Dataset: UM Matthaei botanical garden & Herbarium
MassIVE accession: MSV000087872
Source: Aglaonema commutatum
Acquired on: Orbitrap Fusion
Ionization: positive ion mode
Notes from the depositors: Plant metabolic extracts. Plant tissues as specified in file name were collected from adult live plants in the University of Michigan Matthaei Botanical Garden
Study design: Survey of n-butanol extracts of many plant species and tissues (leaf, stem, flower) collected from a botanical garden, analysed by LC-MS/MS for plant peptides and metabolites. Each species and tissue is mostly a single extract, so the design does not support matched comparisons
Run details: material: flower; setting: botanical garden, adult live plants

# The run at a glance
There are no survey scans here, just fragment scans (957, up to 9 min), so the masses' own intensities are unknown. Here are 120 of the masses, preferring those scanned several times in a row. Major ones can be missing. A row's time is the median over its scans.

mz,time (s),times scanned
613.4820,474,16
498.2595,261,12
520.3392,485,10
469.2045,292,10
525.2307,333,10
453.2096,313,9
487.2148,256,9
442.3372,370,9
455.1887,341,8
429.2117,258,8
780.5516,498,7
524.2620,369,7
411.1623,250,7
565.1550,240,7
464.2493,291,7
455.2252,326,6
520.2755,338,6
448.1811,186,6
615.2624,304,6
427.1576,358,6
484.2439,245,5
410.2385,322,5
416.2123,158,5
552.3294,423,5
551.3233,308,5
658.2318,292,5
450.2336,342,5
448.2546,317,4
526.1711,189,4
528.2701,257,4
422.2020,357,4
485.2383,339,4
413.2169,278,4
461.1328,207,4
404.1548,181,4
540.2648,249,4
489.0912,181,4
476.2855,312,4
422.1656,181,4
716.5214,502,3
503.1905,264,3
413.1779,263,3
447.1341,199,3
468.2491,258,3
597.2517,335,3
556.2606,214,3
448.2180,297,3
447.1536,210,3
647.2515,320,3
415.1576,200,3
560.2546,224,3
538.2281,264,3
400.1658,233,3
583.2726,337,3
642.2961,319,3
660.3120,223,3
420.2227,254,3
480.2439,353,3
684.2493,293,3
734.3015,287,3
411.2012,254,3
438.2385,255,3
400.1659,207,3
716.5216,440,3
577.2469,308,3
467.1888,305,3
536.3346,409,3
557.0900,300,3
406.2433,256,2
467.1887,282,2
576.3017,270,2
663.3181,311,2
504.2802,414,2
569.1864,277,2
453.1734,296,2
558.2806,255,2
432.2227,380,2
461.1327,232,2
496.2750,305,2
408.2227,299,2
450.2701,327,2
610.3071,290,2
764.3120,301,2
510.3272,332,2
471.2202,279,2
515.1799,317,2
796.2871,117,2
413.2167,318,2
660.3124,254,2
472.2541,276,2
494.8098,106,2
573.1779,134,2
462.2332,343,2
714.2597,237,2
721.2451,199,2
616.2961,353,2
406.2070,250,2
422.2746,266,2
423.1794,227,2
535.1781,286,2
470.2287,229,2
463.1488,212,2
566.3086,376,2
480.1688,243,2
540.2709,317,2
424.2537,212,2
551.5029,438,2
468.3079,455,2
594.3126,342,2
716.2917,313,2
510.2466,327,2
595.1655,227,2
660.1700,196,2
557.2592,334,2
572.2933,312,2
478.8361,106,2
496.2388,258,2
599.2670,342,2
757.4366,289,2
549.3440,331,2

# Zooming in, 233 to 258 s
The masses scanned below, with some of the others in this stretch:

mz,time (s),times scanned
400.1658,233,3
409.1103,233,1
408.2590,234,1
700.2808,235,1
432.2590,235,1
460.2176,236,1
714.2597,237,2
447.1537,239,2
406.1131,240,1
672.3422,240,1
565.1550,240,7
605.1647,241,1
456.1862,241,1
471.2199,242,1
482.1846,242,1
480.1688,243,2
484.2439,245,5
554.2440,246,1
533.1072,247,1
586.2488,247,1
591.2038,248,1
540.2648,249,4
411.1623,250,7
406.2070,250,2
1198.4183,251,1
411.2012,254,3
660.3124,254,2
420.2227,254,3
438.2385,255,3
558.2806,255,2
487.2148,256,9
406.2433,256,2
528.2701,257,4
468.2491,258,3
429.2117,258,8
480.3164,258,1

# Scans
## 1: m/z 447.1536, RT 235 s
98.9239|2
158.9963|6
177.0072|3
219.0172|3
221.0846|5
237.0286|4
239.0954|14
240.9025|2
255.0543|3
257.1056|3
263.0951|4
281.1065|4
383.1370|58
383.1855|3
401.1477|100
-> Mass differences fit CH2O2 to 401.1477, CH2O2 + H2O to 383.1370. Candidate ion formulas, none certain: C17H27N4O8S+, score 0.24. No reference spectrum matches.

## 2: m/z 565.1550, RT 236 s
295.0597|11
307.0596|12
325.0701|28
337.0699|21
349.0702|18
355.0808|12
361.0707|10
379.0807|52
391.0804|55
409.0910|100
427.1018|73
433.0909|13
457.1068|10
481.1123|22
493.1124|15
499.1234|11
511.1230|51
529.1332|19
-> Isoschaftoside, C26H28O14, [M+H]+, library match (level 2). SMILES OC1C(c2c(O)c(C3OC(CO)C(O)C(O)C3O)c3oc(-c4ccc(O)cc4)cc(=O)c3c2O)OCC(O)C1O Could also be Schaftoside (O=c1cc(-c2ccc(O)cc2)oc2c(C3OCC(O)C(O)C3O)c(O)c(C3OC(CO)C(O)C(O)C3O)c(O)c12).

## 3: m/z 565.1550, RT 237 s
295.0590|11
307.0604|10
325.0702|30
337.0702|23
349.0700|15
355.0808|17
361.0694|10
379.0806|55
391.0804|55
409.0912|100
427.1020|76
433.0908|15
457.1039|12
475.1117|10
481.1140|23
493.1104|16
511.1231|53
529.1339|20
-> Level 2: Isoschaftoside | C26H28O14 | [M+H]+ | OC1C(c2c(O)c(C3OC(CO)C(O)C(O)C3O)c3oc(-c4ccc(O)cc4)cc(=O)c3c2O)OCC(O)C1O Could also be Schaftoside (O=c1cc(-c2ccc(O)cc2)oc2c(C3OCC(O)C(O)C3O)c(O)c(C3OC(CO)C(O)C(O)C3O)c(O)c12).

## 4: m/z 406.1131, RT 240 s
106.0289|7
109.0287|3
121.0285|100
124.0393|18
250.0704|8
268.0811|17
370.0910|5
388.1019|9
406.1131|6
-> Assigned product ions: 388.1019 C19H18NO8+, 268.0811 C12H14NO6+, 124.0393 C6H6NO2+, 121.0285 C7H5O2+. The ion is C19H20NO9+. (p = 0.99)

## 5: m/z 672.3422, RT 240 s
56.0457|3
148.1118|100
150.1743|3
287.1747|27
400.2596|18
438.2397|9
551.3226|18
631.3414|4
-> Assigned ions: 551.3226 C31H43N4O5+, 287.1747 C17H23N2O2+, 148.1118 C10H14N+. Tentative composition C34H50N5O7S+. (p = 0.65) Likely class: Carboxylic acids and derivatives.

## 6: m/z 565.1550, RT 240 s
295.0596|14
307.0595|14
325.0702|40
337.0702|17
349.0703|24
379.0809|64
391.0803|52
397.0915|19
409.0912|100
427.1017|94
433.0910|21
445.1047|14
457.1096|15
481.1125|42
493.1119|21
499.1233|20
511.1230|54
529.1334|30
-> Losses: H4O2 (two waters) to 529.1334. Neutral formula C26H28O14 ([M+H]+); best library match Isoschaftoside, SMILES O=c1cc(-c2ccc(O)cc2)oc2c(C3OC(CO)C(O)C(O)C3O)c(O)c(C3OCC(O)C(O)C3O)c(O)c12. Could also be Schaftoside (O=c1cc(-c2ccc(O)cc2)oc2c(C3OCC(O)C(O)C3O)c(O)c(C3OC(CO)C(O)C(O)C3O)c(O)c12).

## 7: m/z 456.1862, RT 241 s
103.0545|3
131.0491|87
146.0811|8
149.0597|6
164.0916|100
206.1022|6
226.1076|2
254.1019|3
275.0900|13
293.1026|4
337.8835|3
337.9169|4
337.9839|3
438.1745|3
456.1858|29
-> The ion is C21H30NO10+. A better scan would help confirm this. (p = 0.90)

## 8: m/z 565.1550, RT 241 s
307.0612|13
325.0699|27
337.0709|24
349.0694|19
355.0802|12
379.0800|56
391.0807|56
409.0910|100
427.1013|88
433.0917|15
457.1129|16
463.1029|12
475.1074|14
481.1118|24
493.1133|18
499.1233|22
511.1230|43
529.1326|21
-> Assigned product ions: 511.1230 C26H23O11+, 427.1013 C22H19O9+, 337.0709 C19H13O6+, 325.0699 C18H13O6+. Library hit: Isoschaftoside; C26H28O14; [M+H]+; O=c1cc(-c2ccc(O)cc2)oc2c(C3OC(CO)C(O)C(O)C3O)c(O)c(C3OCC(O)C(O)C3O)c(O)c12. Alternative with the same formula: Schaftoside (O=c1cc(-c2ccc(O)cc2)oc2c(C3OCC(O)C(O)C3O)c(O)c(C3OC(CO)C(O)C(O)C3O)c(O)c12).

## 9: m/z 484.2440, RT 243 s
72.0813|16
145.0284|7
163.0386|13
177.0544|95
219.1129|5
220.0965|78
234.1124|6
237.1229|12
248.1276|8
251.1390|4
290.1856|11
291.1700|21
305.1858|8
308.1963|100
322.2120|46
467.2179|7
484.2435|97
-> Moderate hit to Caffeoyl,feruloyl-spermidine, COc1cc(C=CC(=O)NCCCCNCCCNC(=O)C=Cc2ccc(O)c(O)c2)ccc1O; C26H33N3O6 as [M+H]+. The formula is firmer than the structure.

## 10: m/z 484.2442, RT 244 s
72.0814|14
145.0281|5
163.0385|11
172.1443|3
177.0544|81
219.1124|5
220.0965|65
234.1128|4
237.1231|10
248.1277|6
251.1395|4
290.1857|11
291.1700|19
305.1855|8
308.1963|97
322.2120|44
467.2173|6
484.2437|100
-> Assigned ions: 322.2120 C17H28N3O3+, 308.1963 C16H26N3O3+, 220.0965 C12H14NO3+, 177.0544 C10H9O3+. Ion C26H34N3O6+, likely [M+H]+ of C26H33N3O6; structure open. (p = 0.96).
Ranked candidates for C26H33N3O6 [M+H]+: Caffeoyl,feruloyl-spermidine, COc1cc(C=CC(=O)NCCCCNCCCNC(=O)C=Cc2ccc(O)c(O)c2)ccc1O 0.06; COc1cc(C=CC(=O)NCCCN(CCCCN)C(=O)C=Cc2ccc(O)c(O)c2)ccc1O (in silico) 0.05; COc1cc(C=CC(=O)NCCCNCCCCNC(=O)C=Cc2ccc(O)c(O)c2)ccc1O (in silico) 0.04; none of these 0.85

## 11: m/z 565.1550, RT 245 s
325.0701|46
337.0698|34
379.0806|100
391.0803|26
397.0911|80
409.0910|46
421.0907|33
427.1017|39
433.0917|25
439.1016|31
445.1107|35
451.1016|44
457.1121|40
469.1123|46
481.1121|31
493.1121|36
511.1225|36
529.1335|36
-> Mass differences fit 2 H2O to 529.1335, 3 H2O to 511.1225. Assigned product ions: 469.1123 C24H21O10+, 457.1121 C23H21O10+, 451.1016 C24H19O9+, 427.1017 C22H19O9+, 397.0911 C21H17O8+, 325.0701 C18H13O6+. The ion is C26H29O14+. (p = 1.00)

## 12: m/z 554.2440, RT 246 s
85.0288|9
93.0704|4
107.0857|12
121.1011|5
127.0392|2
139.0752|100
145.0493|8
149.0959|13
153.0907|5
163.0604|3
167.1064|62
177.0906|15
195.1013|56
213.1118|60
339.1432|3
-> Peaks explained: 213.1118 C11H17O4+, 195.1013 C11H15O3+, 167.1064 C10H15O2+, 139.0752 C8H11O2+. Ion C23H40NO14+, likely [M+NH4]+ of C23H36O14; structure open. (p = 0.77).
Ranked candidates for C23H36O14 [M+NH4]+: COc1cc(CC(C)OC2OC(CO)C(O)C(O)C2O)cc(OC)c1OC1OC(CO)C(O)C(O)C1O 0.13; none of these 0.87

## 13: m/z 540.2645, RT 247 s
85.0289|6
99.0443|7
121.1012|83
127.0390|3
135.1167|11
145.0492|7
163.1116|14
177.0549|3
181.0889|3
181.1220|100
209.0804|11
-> Fragments: 181.1220 C11H17O2+, 163.1116 C11H15O+, 135.1167 C10H15+, 121.1012 C9H13+. Ion C23H42NO13+, likely [M+NH4]+ of C23H38O13; structure open. (p = 0.99)

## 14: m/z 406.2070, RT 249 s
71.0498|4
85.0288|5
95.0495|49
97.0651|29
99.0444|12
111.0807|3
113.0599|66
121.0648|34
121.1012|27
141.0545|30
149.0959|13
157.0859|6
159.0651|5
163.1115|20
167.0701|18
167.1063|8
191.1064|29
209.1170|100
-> Peaks explained: 209.1170 C12H17O3+, 121.0648 C8H9O+, 113.0599 C6H9O2+, 95.0495 C6H7O+. Ion C18H32NO9+, likely [M+NH4]+ of C18H28O9; structure open. (p = 0.99)

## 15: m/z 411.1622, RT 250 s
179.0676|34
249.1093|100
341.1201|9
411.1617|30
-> Comes out with scan 14, and together they fit one molecule, C18H28O9, as [M+NH4]+ there and [M+Na]+ here. So this ion is probably C18H28NaO9+.

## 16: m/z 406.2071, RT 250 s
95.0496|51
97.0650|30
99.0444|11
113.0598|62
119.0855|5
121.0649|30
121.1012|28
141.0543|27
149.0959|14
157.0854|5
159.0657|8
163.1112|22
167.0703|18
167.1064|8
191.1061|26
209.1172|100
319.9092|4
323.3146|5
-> Assigned ions: 209.1172 C12H17O3+, 113.0598 C6H9O2+, 95.0496 C6H7O+. Ion C18H32NO9+, likely [M+NH4]+ of C18H28O9; structure open. (p = 0.99)

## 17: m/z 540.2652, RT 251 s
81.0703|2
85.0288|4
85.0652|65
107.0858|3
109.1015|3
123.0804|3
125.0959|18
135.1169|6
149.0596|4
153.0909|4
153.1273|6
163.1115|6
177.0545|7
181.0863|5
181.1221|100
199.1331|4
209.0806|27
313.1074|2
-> Assigned product ions: 181.1221 C11H17O2+, 85.0652 C5H9O+. Tentative composition C23H42NO13+. (p = 0.66)

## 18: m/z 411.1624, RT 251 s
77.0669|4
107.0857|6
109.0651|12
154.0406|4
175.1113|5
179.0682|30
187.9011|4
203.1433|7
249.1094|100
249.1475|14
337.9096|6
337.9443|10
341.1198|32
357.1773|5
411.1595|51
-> Comes out with scan 14, and together they fit one molecule, C18H28O9, as [M+NH4]+ there and [M+Na]+ here. Without that clue: Mass differences fit C6H10O5 to 249.1094. Candidate ion formulas, none certain: C18H28NaO9+, score 0.63. If right, neutral C18H28O9, [M+Na]+. Under C18H28NaO9+: peaks explained: 341.1198 C14H22NaO8+, 249.1475 C15H21O3+, 249.1094 C12H18NaO4+, 203.1433 C14H19O+, 179.0682 C8H12NaO3+, 109.0651 C7H9O+. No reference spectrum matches.

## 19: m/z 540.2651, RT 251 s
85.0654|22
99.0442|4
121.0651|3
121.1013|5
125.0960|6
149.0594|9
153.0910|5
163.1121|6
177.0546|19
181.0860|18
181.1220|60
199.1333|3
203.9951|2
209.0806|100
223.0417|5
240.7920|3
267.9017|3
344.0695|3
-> Assigned product ions: 209.0806 C11H13O4+, 181.1220 C11H17O2+, 85.0654 C5H9O+. Tentative composition C23H42NO13+. (p = 0.66)

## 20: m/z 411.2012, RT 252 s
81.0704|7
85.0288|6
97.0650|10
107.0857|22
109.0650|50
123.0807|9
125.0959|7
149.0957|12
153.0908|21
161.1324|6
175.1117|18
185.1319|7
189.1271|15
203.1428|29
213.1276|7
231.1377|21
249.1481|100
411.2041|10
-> Assigned ions: 249.1481 C15H21O3+, 203.1428 C14H19O+, 109.0650 C7H9O+, 107.0857 C8H11+. The ion is C21H31O8+. Possibly formed in the source. (p = 0.94)

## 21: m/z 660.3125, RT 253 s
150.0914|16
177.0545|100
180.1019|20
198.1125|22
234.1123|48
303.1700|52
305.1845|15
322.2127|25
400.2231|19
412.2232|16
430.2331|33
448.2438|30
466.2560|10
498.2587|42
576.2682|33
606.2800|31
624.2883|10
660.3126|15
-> Mass differences fit 3 H2O to 606.2800, C6H10O5 to 498.2587. Peaks explained: 606.2800 C33H40N3O8+, 498.2587 C27H36N3O6+, 430.2331 C23H32N3O5+, 303.1700 C17H23N2O3+, 234.1123 C13H16NO3+, 177.0545 C10H9O3+. Ion C33H46N3O11+, likely [M+H]+ of C33H45N3O11; structure open. (p = 0.74).
Ranked candidates for C33H45N3O11 [M+H]+: COc1cc(C=CC(=O)NCCCN(CCCCNCC(=O)C(O)C(O)C(O)CO)C(=O)C=Cc2ccc(O)c(OC)c2)ccc1O (in silico) 0.13; none of these 0.87

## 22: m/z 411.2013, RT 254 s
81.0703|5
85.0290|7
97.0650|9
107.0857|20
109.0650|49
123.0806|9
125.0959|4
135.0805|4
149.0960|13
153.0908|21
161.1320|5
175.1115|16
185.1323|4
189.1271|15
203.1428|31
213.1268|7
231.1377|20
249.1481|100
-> Fragments: 249.1481 C15H21O3+, 109.0650 C7H9O+. The ion is C21H31O8+. Possibly formed in the source. (p = 0.94)

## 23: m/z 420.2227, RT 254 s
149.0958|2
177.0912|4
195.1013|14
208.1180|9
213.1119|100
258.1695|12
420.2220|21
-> Mass differences fit C6H10O5 to 258.1695. Ion C19H34NO9+, likely [M+NH4]+ of C19H30O9; structure open. A better scan would help confirm this. (p = 0.89)

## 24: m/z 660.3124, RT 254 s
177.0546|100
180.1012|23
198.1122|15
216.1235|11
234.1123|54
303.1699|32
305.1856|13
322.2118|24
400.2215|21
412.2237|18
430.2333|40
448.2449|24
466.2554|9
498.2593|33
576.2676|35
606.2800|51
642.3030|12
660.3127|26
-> Mass differences fit H2O to 642.3030, 3 H2O to 606.2800, C6H10O5 to 498.2593. Assigned ions: 606.2800 C33H40N3O8+, 498.2593 C27H36N3O6+, 430.2333 C23H32N3O5+, 303.1699 C17H23N2O3+, 234.1123 C13H16NO3+, 177.0546 C10H9O3+. Ion C33H46N3O11+, likely [M+H]+ of C33H45N3O11; structure open. (p = 0.74).
Ranked candidates for C33H45N3O11 [M+H]+: COc1cc(C=CC(=O)NCCCN(CCCCNCC(=O)C(O)C(O)C(O)CO)C(=O)C=Cc2ccc(O)c(OC)c2)ccc1O (in silico) 0.13; none of these 0.87

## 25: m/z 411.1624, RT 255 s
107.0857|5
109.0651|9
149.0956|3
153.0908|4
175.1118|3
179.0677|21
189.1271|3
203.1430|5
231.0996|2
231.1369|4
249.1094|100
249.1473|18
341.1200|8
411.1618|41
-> Appears at about the same time as scan 14, and together they fit one molecule, C18H28O9, as [M+NH4]+ there and [M+Na]+ here. So this ion is probably C18H28NaO9+.

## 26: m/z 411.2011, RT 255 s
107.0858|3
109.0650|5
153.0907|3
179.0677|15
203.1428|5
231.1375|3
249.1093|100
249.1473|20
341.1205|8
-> Mass differences fit C6H10O5 to 249.1473. The ion is C21H31O8+. A better scan would help confirm this. Much of the strong signal is not assigned to this ion.

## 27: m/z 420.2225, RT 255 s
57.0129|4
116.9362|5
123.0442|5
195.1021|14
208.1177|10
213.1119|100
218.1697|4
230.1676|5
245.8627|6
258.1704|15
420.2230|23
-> Mass differences fit C6H10O5 to 258.1704. Ion C19H34NO9+, likely [M+NH4]+ of C19H30O9; structure open. A better scan would help confirm this. (p = 0.92)

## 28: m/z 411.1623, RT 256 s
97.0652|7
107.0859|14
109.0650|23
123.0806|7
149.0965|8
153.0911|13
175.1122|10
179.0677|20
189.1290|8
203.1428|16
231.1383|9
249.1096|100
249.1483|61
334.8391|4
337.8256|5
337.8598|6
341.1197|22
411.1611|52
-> Appears at about the same time as scan 14, and together they fit one molecule, C18H28O9, as [M+NH4]+ there and [M+Na]+ here. The ion is then C18H28NaO9+.

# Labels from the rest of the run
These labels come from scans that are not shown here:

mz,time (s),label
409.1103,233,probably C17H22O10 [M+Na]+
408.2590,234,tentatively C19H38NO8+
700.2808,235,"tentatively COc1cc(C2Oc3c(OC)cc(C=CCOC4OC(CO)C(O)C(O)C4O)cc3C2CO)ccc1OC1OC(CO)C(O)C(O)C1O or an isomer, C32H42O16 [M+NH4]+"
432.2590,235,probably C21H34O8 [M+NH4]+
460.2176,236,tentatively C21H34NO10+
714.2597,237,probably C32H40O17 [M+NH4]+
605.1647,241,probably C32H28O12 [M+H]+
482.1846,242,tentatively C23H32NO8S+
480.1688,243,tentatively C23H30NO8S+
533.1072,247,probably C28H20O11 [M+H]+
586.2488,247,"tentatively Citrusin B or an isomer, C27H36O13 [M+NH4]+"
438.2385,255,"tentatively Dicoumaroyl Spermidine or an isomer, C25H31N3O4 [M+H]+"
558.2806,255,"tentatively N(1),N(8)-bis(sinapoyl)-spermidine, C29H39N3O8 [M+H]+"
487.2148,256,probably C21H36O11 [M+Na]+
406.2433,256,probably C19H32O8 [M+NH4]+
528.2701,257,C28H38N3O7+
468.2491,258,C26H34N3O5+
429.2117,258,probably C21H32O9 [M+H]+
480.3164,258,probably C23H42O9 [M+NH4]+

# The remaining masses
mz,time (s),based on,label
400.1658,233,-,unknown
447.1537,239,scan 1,unknown
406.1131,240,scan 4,C19H20NO9+
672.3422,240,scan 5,tentatively C34H50N5O7S+
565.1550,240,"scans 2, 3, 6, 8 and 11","putatively Isoschaftoside or an isomer, C26H28O14 [M+H]+"
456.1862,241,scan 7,probably C21H30NO10+
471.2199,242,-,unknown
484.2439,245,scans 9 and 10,"tentatively Caffeoyl,feruloyl-spermidine or an isomer, C26H33N3O6 [M+H]+"
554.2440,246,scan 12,probably C23H36O14 [M+NH4]+
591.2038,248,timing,probably [M+Na]+ of the molecule that gives 586.2488 (tentatively Citrusin B or an isomer)
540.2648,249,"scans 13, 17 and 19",probably C23H38O13 [M+NH4]+
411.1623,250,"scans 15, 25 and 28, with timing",probably [M+Na]+ of the molecule that gives 406.2070 (C18H28O9)
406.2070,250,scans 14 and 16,probably C18H28O9 [M+NH4]+
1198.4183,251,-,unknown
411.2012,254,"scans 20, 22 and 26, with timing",probably [M+H-H2O]+ of the molecule that gives 429.2117 (C21H32O9)
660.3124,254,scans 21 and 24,probably C33H45N3O11 [M+H]+
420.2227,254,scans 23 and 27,probably C19H30O9 [M+NH4]+

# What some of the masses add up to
- At 247 s, 2 masses probably come from one molecule, tentatively Citrusin B or an isomer (C27H36O13): 586.2488 [M+NH4]+ and 591.2038 [M+Na]+.
- At 250 s, 2 masses probably come from one molecule, C18H28O9: 406.2070 [M+NH4]+ and 411.1623 [M+Na]+.
- At 258 s, 2 masses probably come from one molecule, C21H32O9: 429.2117 [M+H]+ and 411.2012 [M+H-H2O]+.